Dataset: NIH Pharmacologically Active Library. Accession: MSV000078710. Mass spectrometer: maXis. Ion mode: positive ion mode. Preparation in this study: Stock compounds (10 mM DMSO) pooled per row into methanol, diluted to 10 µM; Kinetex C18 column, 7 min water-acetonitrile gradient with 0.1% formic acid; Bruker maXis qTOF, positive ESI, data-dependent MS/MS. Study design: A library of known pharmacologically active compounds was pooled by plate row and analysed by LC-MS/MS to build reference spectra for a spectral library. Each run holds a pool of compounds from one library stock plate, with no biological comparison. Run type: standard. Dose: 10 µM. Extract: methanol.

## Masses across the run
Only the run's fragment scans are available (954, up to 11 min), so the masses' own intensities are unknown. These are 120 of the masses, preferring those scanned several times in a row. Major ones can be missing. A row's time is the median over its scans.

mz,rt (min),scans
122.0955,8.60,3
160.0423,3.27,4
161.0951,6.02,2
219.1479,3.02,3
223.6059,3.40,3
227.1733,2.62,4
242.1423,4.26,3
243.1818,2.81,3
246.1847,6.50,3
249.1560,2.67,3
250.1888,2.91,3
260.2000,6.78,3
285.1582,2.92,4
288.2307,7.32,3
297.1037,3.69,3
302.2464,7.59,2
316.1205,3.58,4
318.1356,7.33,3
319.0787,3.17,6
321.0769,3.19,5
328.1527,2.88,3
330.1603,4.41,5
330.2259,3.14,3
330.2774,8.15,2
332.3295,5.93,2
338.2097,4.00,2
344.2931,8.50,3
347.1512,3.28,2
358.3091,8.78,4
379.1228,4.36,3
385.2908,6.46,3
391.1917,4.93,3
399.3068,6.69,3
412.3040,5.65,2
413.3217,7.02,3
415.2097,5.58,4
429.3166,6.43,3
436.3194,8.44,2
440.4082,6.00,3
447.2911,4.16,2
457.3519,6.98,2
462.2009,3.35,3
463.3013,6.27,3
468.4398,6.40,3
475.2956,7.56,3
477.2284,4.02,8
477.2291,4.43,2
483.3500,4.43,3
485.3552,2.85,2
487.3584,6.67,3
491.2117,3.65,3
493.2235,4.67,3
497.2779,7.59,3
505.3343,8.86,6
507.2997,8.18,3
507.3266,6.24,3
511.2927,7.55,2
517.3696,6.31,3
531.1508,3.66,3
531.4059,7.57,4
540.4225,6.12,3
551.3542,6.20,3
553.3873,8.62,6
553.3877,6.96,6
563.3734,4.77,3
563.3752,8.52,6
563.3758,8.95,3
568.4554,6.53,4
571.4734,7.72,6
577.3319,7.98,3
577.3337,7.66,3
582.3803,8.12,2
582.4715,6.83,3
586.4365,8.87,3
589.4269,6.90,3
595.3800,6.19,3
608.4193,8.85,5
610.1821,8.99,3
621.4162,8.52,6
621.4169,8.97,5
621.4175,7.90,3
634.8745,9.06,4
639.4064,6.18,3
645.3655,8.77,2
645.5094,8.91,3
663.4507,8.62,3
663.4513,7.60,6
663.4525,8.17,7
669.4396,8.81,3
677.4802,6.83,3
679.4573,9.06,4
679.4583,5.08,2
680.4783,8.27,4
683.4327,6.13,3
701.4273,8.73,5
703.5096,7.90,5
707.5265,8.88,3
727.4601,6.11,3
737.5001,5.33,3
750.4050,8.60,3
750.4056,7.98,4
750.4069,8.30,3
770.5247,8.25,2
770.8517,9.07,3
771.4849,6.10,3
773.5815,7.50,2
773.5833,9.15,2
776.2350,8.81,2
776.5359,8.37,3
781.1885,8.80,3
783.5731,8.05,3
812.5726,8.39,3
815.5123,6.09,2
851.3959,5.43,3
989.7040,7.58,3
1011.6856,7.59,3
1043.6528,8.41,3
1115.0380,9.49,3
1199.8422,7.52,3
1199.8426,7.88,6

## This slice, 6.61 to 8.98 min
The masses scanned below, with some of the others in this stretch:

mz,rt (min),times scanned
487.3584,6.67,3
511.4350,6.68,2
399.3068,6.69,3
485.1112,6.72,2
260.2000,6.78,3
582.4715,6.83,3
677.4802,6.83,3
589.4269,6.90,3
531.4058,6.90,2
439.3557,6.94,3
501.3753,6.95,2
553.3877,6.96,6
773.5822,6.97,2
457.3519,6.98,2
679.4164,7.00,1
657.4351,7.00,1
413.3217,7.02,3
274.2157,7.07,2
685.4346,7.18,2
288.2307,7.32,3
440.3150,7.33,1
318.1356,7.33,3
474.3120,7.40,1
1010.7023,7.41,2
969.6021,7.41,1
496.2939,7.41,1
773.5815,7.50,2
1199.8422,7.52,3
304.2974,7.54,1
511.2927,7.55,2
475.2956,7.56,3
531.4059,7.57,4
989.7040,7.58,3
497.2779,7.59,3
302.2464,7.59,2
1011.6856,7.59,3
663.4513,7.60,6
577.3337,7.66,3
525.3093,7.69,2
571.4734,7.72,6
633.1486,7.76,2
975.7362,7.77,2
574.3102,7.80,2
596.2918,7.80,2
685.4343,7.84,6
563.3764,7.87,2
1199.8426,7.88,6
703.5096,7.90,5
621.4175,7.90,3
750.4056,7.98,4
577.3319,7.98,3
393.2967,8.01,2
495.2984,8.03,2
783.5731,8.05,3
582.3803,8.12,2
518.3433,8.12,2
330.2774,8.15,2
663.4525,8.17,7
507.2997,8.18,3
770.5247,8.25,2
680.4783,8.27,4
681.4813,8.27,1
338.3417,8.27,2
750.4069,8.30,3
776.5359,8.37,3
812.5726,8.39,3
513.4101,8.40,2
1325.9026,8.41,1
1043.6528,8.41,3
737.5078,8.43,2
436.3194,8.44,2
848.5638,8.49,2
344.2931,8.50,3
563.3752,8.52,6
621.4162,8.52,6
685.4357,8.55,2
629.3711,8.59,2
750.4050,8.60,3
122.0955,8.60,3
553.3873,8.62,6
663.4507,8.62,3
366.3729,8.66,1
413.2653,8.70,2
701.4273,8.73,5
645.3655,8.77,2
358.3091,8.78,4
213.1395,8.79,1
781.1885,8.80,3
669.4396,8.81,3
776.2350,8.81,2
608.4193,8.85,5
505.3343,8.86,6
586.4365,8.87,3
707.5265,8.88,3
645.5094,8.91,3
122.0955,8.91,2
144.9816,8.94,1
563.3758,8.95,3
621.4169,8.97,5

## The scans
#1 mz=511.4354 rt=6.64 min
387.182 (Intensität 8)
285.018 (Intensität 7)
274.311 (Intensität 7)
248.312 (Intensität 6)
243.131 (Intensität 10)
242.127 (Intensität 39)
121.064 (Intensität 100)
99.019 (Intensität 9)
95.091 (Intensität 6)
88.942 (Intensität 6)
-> The ion is C32H55N4O+. Estimated probability 1.00. Likely class: Phenol ethers.
Peak assignments:
- 242.127: C14H16N3O+
- 121.064: C8H9O+

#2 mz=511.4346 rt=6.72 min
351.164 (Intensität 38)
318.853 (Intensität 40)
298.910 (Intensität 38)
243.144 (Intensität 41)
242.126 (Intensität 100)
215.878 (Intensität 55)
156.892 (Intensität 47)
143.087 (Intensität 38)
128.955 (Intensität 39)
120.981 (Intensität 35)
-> Ion formula probably C32H55N4O+. A better scan would help confirm this. Much of the strong signal is not assigned to this ion.

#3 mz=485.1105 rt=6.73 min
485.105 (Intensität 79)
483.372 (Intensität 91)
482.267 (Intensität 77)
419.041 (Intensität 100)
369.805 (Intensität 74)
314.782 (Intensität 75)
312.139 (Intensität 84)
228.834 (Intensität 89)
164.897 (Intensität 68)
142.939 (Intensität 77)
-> Ion formula probably C23H21F3N2NaO3S+. This ion alone may not settle the call. Much of the strong signal is not assigned to this ion.

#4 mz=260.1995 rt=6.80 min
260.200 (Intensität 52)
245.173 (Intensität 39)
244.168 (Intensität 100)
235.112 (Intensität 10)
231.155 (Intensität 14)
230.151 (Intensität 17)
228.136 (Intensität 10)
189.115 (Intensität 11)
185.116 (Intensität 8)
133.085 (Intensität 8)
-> Ion formula probably C17H26NO+. A better scan would help confirm this. Estimated probability 0.65.
Peak assignments:
- 260.200: precursor
- 244.168: C16H22NO+
- 230.151: C15H20NO+

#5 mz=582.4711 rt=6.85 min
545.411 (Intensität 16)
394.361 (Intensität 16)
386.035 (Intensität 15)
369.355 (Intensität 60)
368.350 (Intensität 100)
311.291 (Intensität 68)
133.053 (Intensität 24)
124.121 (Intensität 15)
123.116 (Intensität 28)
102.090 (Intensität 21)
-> Ion formula probably C34H64NO6+. A better scan would help confirm this. Estimated probability 0.89.
Peak assignments:
- 368.350: C23H46NO2+
- 311.291: C20H39O2+
- 123.116: C9H15+
- 102.090: C5H12NO+

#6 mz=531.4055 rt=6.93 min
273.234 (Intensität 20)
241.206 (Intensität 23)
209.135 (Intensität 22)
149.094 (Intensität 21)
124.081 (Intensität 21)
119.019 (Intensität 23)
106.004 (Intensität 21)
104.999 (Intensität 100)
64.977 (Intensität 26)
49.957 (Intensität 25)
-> Ion formula probably C30H59O5S+. A better scan would help confirm this. Much of the strong signal is not assigned to this ion.

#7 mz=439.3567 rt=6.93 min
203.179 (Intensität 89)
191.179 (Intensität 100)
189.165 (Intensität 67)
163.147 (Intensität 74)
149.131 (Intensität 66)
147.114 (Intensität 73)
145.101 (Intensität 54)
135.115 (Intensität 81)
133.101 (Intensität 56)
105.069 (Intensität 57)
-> The ion is C30H47O2+. Estimated probability 0.99.
Peak assignments:
- 203.179: C15H23+
- 191.179: C14H23+
- 189.165: C14H21+
- 163.147: C12H19+
- 149.131: C11H17+
- 145.101: C11H13+
- 135.115: C10H15+
- 133.101: C10H13+
- 105.069: C8H9+

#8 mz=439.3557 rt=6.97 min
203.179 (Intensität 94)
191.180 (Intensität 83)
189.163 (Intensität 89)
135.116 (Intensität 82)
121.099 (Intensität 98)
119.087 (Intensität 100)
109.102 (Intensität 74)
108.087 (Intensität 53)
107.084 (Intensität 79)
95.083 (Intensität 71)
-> The ion is C30H47O2+. Estimated probability 0.99. Likely class: Prenol lipids.
Peak assignments:
- 203.179: C15H23+
- 191.180: C14H23+
- 189.163: C14H21+
- 135.116: C10H15+
- 121.099: C9H13+
- 119.087: C9H11+
- 109.102: C8H13+
- 107.084: C8H11+
- 95.083: C7H11+

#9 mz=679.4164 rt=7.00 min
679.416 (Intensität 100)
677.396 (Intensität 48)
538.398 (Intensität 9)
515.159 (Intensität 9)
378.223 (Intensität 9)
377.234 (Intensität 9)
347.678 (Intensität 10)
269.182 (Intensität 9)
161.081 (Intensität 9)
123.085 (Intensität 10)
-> Ion formula probably C39H60NaO8+. This ion alone may not settle the call.

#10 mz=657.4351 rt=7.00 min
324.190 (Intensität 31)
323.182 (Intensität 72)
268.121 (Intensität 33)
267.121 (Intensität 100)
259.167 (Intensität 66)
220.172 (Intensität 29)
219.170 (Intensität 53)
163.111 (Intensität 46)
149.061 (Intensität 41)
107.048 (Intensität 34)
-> Ion formula probably C39H61O8+. A better scan would help confirm this. Estimated probability 0.73.
Candidates for C39H60O8 [M+H]+, with the chance of each:
- CC(C)(C)c1cc(CCC(=O)OCC(CO)(CO)COC(=O)CCc2cc(C(C)(C)C)c(O)c(C(C)(C)C)c2)cc(C(C)(C)C)c1O 24%
- CC(C)(C)c1cc(CCC(=O)OCC(C)(COC(=O)CCc2cc(C(C)(C)C)c(O)c(C(C)(C)C)c2)C(O)O)cc(C(C)(C)C)c1O 11%
- CC(C)(C)c1cc(CCC(=O)OCOCCCOCOC(=O)CCc2cc(C(C)(C)C)c(O)c(C(C)(C)C)c2)cc(C(C)(C)C)c1O 3%
- not listed 62%
Peak assignments:
- 267.121: C14H19O5+
- 259.167: C17H23O2+
- 163.111: C11H15O+
- 149.061: C9H9O2+
- 107.048: C7H7O+

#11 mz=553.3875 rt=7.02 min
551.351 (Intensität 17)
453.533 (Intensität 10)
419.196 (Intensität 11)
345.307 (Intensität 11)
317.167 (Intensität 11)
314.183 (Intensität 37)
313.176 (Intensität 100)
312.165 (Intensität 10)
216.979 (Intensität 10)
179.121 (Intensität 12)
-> Tentatively vitamin e succinate, Cc1c(C)c2c(c(C)c1OC(=O)CCC(=O)O)CCC(C)(CCCC(C)CCCC(C)CCCC(C)C)O2 or a related isomer (C33H54O5, [M+Na]+). Estimated probability 0.57.

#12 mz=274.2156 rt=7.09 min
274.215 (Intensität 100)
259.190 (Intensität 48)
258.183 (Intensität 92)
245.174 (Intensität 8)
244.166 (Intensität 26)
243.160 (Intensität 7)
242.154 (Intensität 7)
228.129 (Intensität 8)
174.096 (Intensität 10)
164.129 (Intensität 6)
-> Ion C18H28NO+, likely [M+H]+ of C18H27NO; structure open. A better scan would help confirm this. Estimated probability 0.82.
Candidates for C18H27NO [M+H]+, with the chance of each:
- 5,7-ditert-butyl-2-propan-2-yl-1,3-benzoxazole, CC(C)c1nc2cc(C(C)(C)C)cc(C(C)(C)C)c2o1 25%
- CC(C)(C)c1cc(C2=NCCC2)cc(C(C)(C)C)c1O (in silico) 12%
- 4,7-ditert-butyl-5-propan-2-ylfuro[2,3-c]pyridine, CC(C)c1nc(C(C)(C)C)c2occc2c1C(C)(C)C 3%
- not listed 60%
Peak assignments:
- 274.215: precursor
- 258.183: C17H24NO+

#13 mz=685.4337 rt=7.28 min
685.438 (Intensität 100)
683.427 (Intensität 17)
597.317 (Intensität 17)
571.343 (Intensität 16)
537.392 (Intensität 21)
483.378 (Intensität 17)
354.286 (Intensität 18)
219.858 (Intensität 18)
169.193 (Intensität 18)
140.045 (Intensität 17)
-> Ion formula probably C42H63NaO4P+. This ion alone may not settle the call.

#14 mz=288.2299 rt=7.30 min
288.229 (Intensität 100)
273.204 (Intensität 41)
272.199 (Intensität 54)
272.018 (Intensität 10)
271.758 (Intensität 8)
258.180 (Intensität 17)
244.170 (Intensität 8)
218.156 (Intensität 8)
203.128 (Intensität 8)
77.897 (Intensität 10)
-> Ion formula probably C19H30NO+. A better scan would help confirm this.

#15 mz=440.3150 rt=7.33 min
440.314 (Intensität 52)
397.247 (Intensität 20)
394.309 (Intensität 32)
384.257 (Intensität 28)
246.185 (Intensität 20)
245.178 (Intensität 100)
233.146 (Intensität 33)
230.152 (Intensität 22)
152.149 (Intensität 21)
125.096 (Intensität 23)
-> Ion formula probably C28H42NO3+.

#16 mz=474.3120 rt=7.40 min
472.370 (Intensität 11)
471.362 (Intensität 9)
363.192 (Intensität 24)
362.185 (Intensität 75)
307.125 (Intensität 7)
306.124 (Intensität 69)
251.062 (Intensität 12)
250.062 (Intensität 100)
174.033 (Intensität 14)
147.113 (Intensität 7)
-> Ion formula probably C28H45NO3P+. A better scan would help confirm this. Estimated probability 0.77.
Candidates for C28H44NO3P [M+H]+, with the chance of each:
- CC(C)(C)c1ccc(OP(N)(=O)Oc2ccc(C(C)(C)C)cc2C(C)(C)C)c(C(C)(C)C)c1 (in silico) 11%
- not listed 89%
Peak assignments:
- 362.185: C20H29NO3P+
- 306.124: C16H21NO3P+

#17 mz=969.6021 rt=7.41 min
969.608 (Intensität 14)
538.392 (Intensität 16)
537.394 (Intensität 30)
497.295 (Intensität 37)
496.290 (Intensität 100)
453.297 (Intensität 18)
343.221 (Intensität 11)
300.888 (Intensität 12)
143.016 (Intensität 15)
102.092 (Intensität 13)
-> Ion formula probably C56H88N2NaO6P2+. This ion alone may not settle the call. Estimated probability 0.71.
Peak assignments:
- 969.608: precursor
- 102.092: C5H12NO+

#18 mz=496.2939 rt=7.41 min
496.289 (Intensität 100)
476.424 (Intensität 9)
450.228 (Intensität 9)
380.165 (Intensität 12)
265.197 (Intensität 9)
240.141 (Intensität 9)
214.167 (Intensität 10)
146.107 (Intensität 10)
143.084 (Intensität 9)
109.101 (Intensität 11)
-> Ion formula probably C28H44NNaO3P+. This ion alone may not settle the call.

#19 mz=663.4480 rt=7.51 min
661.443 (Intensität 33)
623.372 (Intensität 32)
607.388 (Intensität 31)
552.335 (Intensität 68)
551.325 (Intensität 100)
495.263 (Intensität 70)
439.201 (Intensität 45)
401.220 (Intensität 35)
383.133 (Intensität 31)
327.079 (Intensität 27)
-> Tentatively Tris(2,4-di-tert-butylphenyl)phosphate, CC(C)(C)c1ccc(OP(=O)(Oc2ccc(C(C)(C)C)cc2C(C)(C)C)Oc2ccc(C(C)(C)C)cc2C(C)(C)C)c(C(C)(C)C)c1 or a related isomer (C42H63O4P, [M+H]+). Estimated probability 0.58.
Candidates for C42H63O4P [M+H]+, with the chance of each:
- Tris(2,4-di-tert-butylphenyl)phosphate, CC(C)(C)c1ccc(OP(=O)(Oc2ccc(C(C)(C)C)cc2C(C)(C)C)Oc2ccc(C(C)(C)C)cc2C(C)(C)C)c(C(C)(C)C)c1 43%
- not listed 57%
Peak assignments:
- 607.388: C38H56O4P+
- 551.325: C34H48O4P+
- 495.263: C30H40O4P+
- 439.201: C26H32O4P+
- 401.220: C24H34O3P+

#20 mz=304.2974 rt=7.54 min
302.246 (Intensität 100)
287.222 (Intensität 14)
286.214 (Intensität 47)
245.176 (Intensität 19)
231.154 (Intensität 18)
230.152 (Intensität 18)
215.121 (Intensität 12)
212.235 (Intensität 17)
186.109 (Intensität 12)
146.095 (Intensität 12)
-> Ion formula probably C21H38N+. A better scan would help confirm this. Much of the strong signal is not assigned to this ion.

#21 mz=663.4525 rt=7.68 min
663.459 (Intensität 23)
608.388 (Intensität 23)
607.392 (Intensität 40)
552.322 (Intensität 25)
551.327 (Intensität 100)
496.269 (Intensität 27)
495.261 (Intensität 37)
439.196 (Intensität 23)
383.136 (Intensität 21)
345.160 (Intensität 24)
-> The ion is C42H64O4P+. Estimated probability 0.99.
Candidates for C42H63O4P [M+H]+, with the chance of each:
- Tris(2,4-di-tert-butylphenyl)phosphate, CC(C)(C)c1ccc(OP(=O)(Oc2ccc(C(C)(C)C)cc2C(C)(C)C)Oc2ccc(C(C)(C)C)cc2C(C)(C)C)c(C(C)(C)C)c1 43%
- not listed 57%
Peak assignments:
- 663.459: precursor
- 607.392: C38H56O4P+
- 551.327: C34H48O4P+
- 495.261: C30H40O4P+
- 383.136: C22H24O4P+

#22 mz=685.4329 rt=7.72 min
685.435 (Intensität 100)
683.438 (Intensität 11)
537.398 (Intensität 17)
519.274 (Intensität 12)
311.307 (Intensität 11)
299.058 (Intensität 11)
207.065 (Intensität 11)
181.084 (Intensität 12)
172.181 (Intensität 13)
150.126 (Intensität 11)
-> Ion formula probably C42H63NaO4P+. This ion alone may not settle the call.

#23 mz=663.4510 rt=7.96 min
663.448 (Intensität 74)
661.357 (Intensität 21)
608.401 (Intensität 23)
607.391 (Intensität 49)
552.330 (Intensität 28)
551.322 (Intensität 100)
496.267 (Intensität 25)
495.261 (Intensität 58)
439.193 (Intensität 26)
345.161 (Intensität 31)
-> The ion is C42H64O4P+. Estimated probability 0.94.
Candidates for C42H63O4P [M+H]+, with the chance of each:
- Tris(2,4-di-tert-butylphenyl)phosphate, CC(C)(C)c1ccc(OP(=O)(Oc2ccc(C(C)(C)C)cc2C(C)(C)C)Oc2ccc(C(C)(C)C)cc2C(C)(C)C)c(C(C)(C)C)c1 19%
- tris(2,6-ditert-butylphenyl) phosphate, CC(C)(C)c1cccc(C(C)(C)C)c1OP(=O)(Oc1c(C(C)(C)C)cccc1C(C)(C)C)Oc1c(C(C)(C)C)cccc1C(C)(C)C 8%
- not listed 73%
Peak assignments:
- 663.448: precursor
- 607.391: C38H56O4P+
- 551.322: C34H48O4P+
- 495.261: C30H40O4P+

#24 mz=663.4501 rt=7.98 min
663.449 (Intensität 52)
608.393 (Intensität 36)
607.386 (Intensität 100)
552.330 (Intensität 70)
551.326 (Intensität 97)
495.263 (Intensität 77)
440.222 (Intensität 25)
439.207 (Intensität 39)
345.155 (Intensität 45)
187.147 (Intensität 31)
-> The ion is C42H64O4P+. Estimated probability 0.95.
Candidates for C42H63O4P [M+H]+, with the chance of each:
- Tris(2,4-di-tert-butylphenyl)phosphate, CC(C)(C)c1ccc(OP(=O)(Oc2ccc(C(C)(C)C)cc2C(C)(C)C)Oc2ccc(C(C)(C)C)cc2C(C)(C)C)c(C(C)(C)C)c1 21%
- tris(2,6-ditert-butylphenyl) phosphate, CC(C)(C)c1cccc(C(C)(C)C)c1OP(=O)(Oc1c(C(C)(C)C)cccc1C(C)(C)C)Oc1c(C(C)(C)C)cccc1C(C)(C)C 7%
- not listed 72%
Peak assignments:
- 663.449: precursor
- 607.386: C38H56O4P+
- 551.326: C34H48O4P+
- 495.263: C30H40O4P+
- 439.207: C26H32O4P+
- 187.147: C14H19+

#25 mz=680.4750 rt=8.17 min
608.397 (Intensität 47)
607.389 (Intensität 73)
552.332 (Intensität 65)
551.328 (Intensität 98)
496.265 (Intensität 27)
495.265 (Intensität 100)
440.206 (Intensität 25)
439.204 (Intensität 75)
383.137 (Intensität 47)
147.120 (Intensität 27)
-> The ion is C42H67NO4P+. Estimated probability 0.94.
Peak assignments:
- 607.389: C38H56O4P+
- 551.328: C34H48O4P+
- 496.265: C29H39NO4P+
- 495.265: C30H40O4P+
- 439.204: C26H32O4P+
- 383.137: C22H24O4P+

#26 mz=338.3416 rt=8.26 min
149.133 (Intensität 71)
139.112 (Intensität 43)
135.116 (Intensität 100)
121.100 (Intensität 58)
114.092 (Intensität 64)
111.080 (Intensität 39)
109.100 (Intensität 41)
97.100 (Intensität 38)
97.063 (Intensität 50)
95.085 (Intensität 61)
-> Ion C22H44NO+, likely [M+H]+ of C22H43NO; structure open. Estimated probability 0.94.
Peak assignments:
- 149.133: C11H17+
- 139.112: C9H15O+
- 135.116: C10H15+
- 121.100: C9H13+
- 114.092: C6H12NO+
- 111.080: C7H11O+
- 109.100: C8H13+
- 97.100: C7H13+
- 97.063: C6H9O+
- 95.085: C7H11+

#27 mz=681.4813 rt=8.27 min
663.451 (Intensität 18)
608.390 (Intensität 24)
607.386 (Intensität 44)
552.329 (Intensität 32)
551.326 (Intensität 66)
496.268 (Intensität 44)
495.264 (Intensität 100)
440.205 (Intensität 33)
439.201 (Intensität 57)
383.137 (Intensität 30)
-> Ion formula probably C42H67NO4P+. What was isolated is the M+1 isotope of that ion. Estimated probability 0.72.

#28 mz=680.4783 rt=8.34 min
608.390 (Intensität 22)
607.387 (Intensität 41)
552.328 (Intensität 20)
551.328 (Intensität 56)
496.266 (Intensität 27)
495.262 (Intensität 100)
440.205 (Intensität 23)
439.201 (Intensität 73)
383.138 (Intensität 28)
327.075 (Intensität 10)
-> The ion is C42H67NO4P+. Estimated probability 0.94. Likely class: Organic phosphoric acids and derivatives.
Peak assignments:
- 608.390: C37H55NO4P+
- 607.387: C38H56O4P+
- 552.328: C33H47NO4P+
- 551.328: C34H48O4P+
- 495.262: C30H40O4P+
- 439.201: C26H32O4P+
- 383.138: C22H24O4P+
- 327.075: C18H16O4P+

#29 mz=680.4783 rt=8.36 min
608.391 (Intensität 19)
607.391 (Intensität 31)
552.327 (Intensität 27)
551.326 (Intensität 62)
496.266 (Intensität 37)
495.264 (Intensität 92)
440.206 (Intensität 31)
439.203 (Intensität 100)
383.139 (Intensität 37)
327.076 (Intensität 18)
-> The ion is C42H67NO4P+. Estimated probability 0.94. Likely class: Organic phosphoric acids and derivatives.
Peak assignments:
- 608.391: C37H55NO4P+
- 607.391: C38H56O4P+
- 551.326: C34H48O4P+
- 495.264: C30H40O4P+
- 439.203: C26H32O4P+
- 383.139: C22H24O4P+

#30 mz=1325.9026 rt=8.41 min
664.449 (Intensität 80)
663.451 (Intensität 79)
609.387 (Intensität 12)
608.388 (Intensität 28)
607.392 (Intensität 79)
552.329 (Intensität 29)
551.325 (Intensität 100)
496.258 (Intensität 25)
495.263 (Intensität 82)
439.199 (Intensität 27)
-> Ion formula probably C84H127O8P2+. This ion alone may not settle the call. Much of the strong signal is not assigned to this ion.

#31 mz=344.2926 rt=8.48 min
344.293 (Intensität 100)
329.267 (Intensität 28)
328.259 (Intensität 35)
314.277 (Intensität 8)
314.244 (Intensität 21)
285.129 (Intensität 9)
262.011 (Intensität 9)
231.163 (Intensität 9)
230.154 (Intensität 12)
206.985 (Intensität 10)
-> Ion formula probably C23H38NO+. A better scan would help confirm this.

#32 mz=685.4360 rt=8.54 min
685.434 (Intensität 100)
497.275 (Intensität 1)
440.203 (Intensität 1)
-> The ion is C42H63NaO4P+. This ion alone may not settle the call. Estimated probability 0.93.

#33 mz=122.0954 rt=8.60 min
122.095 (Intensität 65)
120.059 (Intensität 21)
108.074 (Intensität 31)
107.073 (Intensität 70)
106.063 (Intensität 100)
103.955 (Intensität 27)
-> Ion C8H12N+, likely [M+H]+ of C8H11N; structure open. Estimated probability 0.98.
Candidates for C8H11N [M+H]+, with the chance of each:
- N,N-Dimethylaniline, CN(C)c1ccccc1 36%
- 2,4,6-Trimethylpyridine, Cc1cc(C)nc(C)c1 11%
- not listed 53%
Peak assignments:
- 122.095: precursor
- 106.063: C7H8N+

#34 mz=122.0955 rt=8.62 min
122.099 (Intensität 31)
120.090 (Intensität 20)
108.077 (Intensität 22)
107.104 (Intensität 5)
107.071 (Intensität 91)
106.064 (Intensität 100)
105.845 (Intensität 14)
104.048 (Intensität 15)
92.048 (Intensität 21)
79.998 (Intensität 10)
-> Ion C8H12N+, likely [M+H]+ of C8H11N; structure open. Estimated probability 0.91.
Peak assignments:
- 106.064: C7H8N+
- 92.048: C6H6N+

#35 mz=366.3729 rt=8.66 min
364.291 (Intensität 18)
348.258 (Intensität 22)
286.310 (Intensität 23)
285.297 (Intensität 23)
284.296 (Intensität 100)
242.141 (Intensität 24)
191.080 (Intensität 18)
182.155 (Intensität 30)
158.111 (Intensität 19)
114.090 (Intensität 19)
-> Ion formula probably C24H48NO+. Much of the strong signal is not assigned to this ion.

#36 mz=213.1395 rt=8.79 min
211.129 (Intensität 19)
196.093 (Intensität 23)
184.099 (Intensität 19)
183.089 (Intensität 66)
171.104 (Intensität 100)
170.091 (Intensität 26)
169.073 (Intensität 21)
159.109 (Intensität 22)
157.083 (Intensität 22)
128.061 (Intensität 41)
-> Ion formula probably C14H17N2+. Much of the strong signal is not assigned to this ion.

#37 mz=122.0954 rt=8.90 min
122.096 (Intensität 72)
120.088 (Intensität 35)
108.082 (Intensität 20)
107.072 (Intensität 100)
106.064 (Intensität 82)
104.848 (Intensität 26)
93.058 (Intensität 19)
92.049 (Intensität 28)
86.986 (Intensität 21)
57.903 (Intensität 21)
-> Ion formula probably C8H12N+. Estimated probability 0.72.
Peak assignments:
- 122.096: precursor
- 108.082: C7H10N+
- 106.064: C7H8N+
- 92.049: C6H6N+

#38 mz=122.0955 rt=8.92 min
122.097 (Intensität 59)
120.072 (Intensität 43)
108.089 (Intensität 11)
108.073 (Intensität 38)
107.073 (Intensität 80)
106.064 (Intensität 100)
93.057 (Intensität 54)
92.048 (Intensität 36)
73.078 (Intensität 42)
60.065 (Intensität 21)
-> Ion C8H12N+, likely [M+H]+ of C8H11N; structure open. Estimated probability 0.99.
Candidates for C8H11N [M+H]+, with the chance of each:
- 5-Ethyl-2-methylpyridine, CCc1ccc(C)nc1 32%
- N,N-Dimethylaniline, CN(C)c1ccccc1 4%
- 2,4,6-Trimethylpyridine, Cc1cc(C)nc(C)c1 4%
- not listed 60%
Peak assignments:
- 122.097: precursor
- 106.064: C7H8N+
- 92.048: C6H6N+

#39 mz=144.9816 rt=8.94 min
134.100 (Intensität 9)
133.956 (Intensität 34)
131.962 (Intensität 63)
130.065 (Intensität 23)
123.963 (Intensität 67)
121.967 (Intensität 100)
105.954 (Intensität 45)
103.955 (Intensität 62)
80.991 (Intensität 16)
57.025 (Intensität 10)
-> Reads as inorganic or metal-containing ion. Estimated probability 0.80.

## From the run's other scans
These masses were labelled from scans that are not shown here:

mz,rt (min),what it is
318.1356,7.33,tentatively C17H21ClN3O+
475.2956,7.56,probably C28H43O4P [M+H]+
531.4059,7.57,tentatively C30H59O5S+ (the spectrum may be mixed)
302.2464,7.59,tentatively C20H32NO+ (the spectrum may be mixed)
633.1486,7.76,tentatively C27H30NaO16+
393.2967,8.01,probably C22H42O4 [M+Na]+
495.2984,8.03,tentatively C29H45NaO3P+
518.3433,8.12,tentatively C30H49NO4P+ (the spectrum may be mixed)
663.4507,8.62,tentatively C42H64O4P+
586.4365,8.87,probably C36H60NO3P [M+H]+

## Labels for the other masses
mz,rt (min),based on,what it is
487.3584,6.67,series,"likely a PEG-type polymer or detergent, in a series with steps of C2H4O"
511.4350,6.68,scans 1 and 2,C32H55N4O+
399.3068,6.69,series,"likely a PEG-type polymer or detergent, in a series with steps of C2H4O"
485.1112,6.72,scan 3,tentatively C23H21F3N2NaO3S+ (the spectrum may be mixed)
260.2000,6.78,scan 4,tentatively C17H26NO+
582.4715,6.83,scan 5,tentatively C34H64NO6+
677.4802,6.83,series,"likely a PEG-type polymer or detergent, in a series with steps of C2H4O"
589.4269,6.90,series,"likely a PEG-type polymer or detergent, in a series with steps of C2H4O"
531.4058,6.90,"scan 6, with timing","tentatively C30H59O5S+ (the spectrum may be mixed), though it may just be [M+H]+ of the molecule that gives 553.3877 (tentatively vitamin e succinate or an isomer)"
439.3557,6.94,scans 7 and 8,C30H47O2+
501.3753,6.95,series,"likely a PEG-type polymer or detergent, in a series with steps of C2H4O"
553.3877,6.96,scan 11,"tentatively vitamin e succinate or an isomer, C33H54O5 [M+Na]+"
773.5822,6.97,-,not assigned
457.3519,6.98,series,"likely a PEG-type polymer or detergent, in a series with steps of C2H4O"
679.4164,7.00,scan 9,tentatively C39H60NaO8+
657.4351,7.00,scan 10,tentatively C39H61O8+
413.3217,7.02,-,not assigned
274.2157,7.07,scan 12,probably C18H27NO [M+H]+
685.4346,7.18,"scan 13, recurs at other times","tentatively C42H63NaO4P+ (perhaps background, or a peak's tail)"
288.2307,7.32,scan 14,tentatively C19H30NO+
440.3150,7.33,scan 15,tentatively C28H42NO3+
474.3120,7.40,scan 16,tentatively C28H45NO3P+
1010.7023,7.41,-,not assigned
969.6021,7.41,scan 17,tentatively C56H88N2NaO6P2+
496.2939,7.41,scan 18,tentatively C28H44NNaO3P+
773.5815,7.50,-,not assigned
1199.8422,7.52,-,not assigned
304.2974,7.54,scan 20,tentatively C21H38N+ (the spectrum may be mixed)
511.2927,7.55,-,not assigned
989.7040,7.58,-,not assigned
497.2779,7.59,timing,probably [M+Na]+ of the molecule that gives 475.2956 (C28H43O4P)
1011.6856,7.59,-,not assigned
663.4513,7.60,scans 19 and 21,"tentatively Tris(2,4-di-tert-butylphenyl)phosphate or an isomer, C42H63O4P [M+H]+, usually a lab contaminant"
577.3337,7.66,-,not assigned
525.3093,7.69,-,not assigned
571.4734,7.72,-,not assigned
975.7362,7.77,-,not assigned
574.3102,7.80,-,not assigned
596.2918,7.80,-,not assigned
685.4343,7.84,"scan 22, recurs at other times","tentatively C42H63NaO4P+ (perhaps background, or a peak's tail)"
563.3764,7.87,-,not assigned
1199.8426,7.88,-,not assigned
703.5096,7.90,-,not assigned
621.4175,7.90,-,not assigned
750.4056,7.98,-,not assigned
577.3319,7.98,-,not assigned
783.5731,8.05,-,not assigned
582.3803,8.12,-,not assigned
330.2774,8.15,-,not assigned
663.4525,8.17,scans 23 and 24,C42H64O4P+
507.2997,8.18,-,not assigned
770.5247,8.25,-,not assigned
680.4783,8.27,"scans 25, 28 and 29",C42H67NO4P+
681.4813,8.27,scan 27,perhaps an isotope peak of C42H67NO4P+
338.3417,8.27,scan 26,probably C22H43NO [M+H]+
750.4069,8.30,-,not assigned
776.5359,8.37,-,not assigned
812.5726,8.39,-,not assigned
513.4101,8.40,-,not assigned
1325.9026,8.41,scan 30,tentatively C84H127O8P2+ (the spectrum may be mixed)
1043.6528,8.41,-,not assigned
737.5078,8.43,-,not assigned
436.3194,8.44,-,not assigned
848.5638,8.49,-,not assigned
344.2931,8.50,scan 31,tentatively C23H38NO+
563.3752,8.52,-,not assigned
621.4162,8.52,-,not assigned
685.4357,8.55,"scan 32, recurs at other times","probably C42H63NaO4P+ (perhaps background, or a peak's tail)"
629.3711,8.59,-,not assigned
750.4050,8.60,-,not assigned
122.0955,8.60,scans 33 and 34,probably C8H11N [M+H]+
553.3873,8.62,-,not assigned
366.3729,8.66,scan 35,tentatively C24H48NO+ (the spectrum may be mixed)
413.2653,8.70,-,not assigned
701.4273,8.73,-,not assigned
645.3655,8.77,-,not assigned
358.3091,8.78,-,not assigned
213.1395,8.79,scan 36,tentatively C14H17N2+ (the spectrum may be mixed)
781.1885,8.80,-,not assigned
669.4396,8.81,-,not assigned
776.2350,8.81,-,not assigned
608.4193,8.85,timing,probably [M+Na]+ of the molecule that gives 586.4365 (C36H60NO3P)
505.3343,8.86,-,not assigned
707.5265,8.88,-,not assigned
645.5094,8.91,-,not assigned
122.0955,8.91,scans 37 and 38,probably C8H11N [M+H]+
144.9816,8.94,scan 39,probably an inorganic or metal-containing ion
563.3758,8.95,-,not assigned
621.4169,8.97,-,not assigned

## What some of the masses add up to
- At 7.56 min, 2 masses probably come from one molecule, C28H43O4P: 475.2956 [M+H]+ and 497.2779 [M+Na]+.
- At 8.87 min, 2 masses probably come from one molecule, C36H60NO3P: 586.4365 [M+H]+ and 608.4193 [M+Na]+.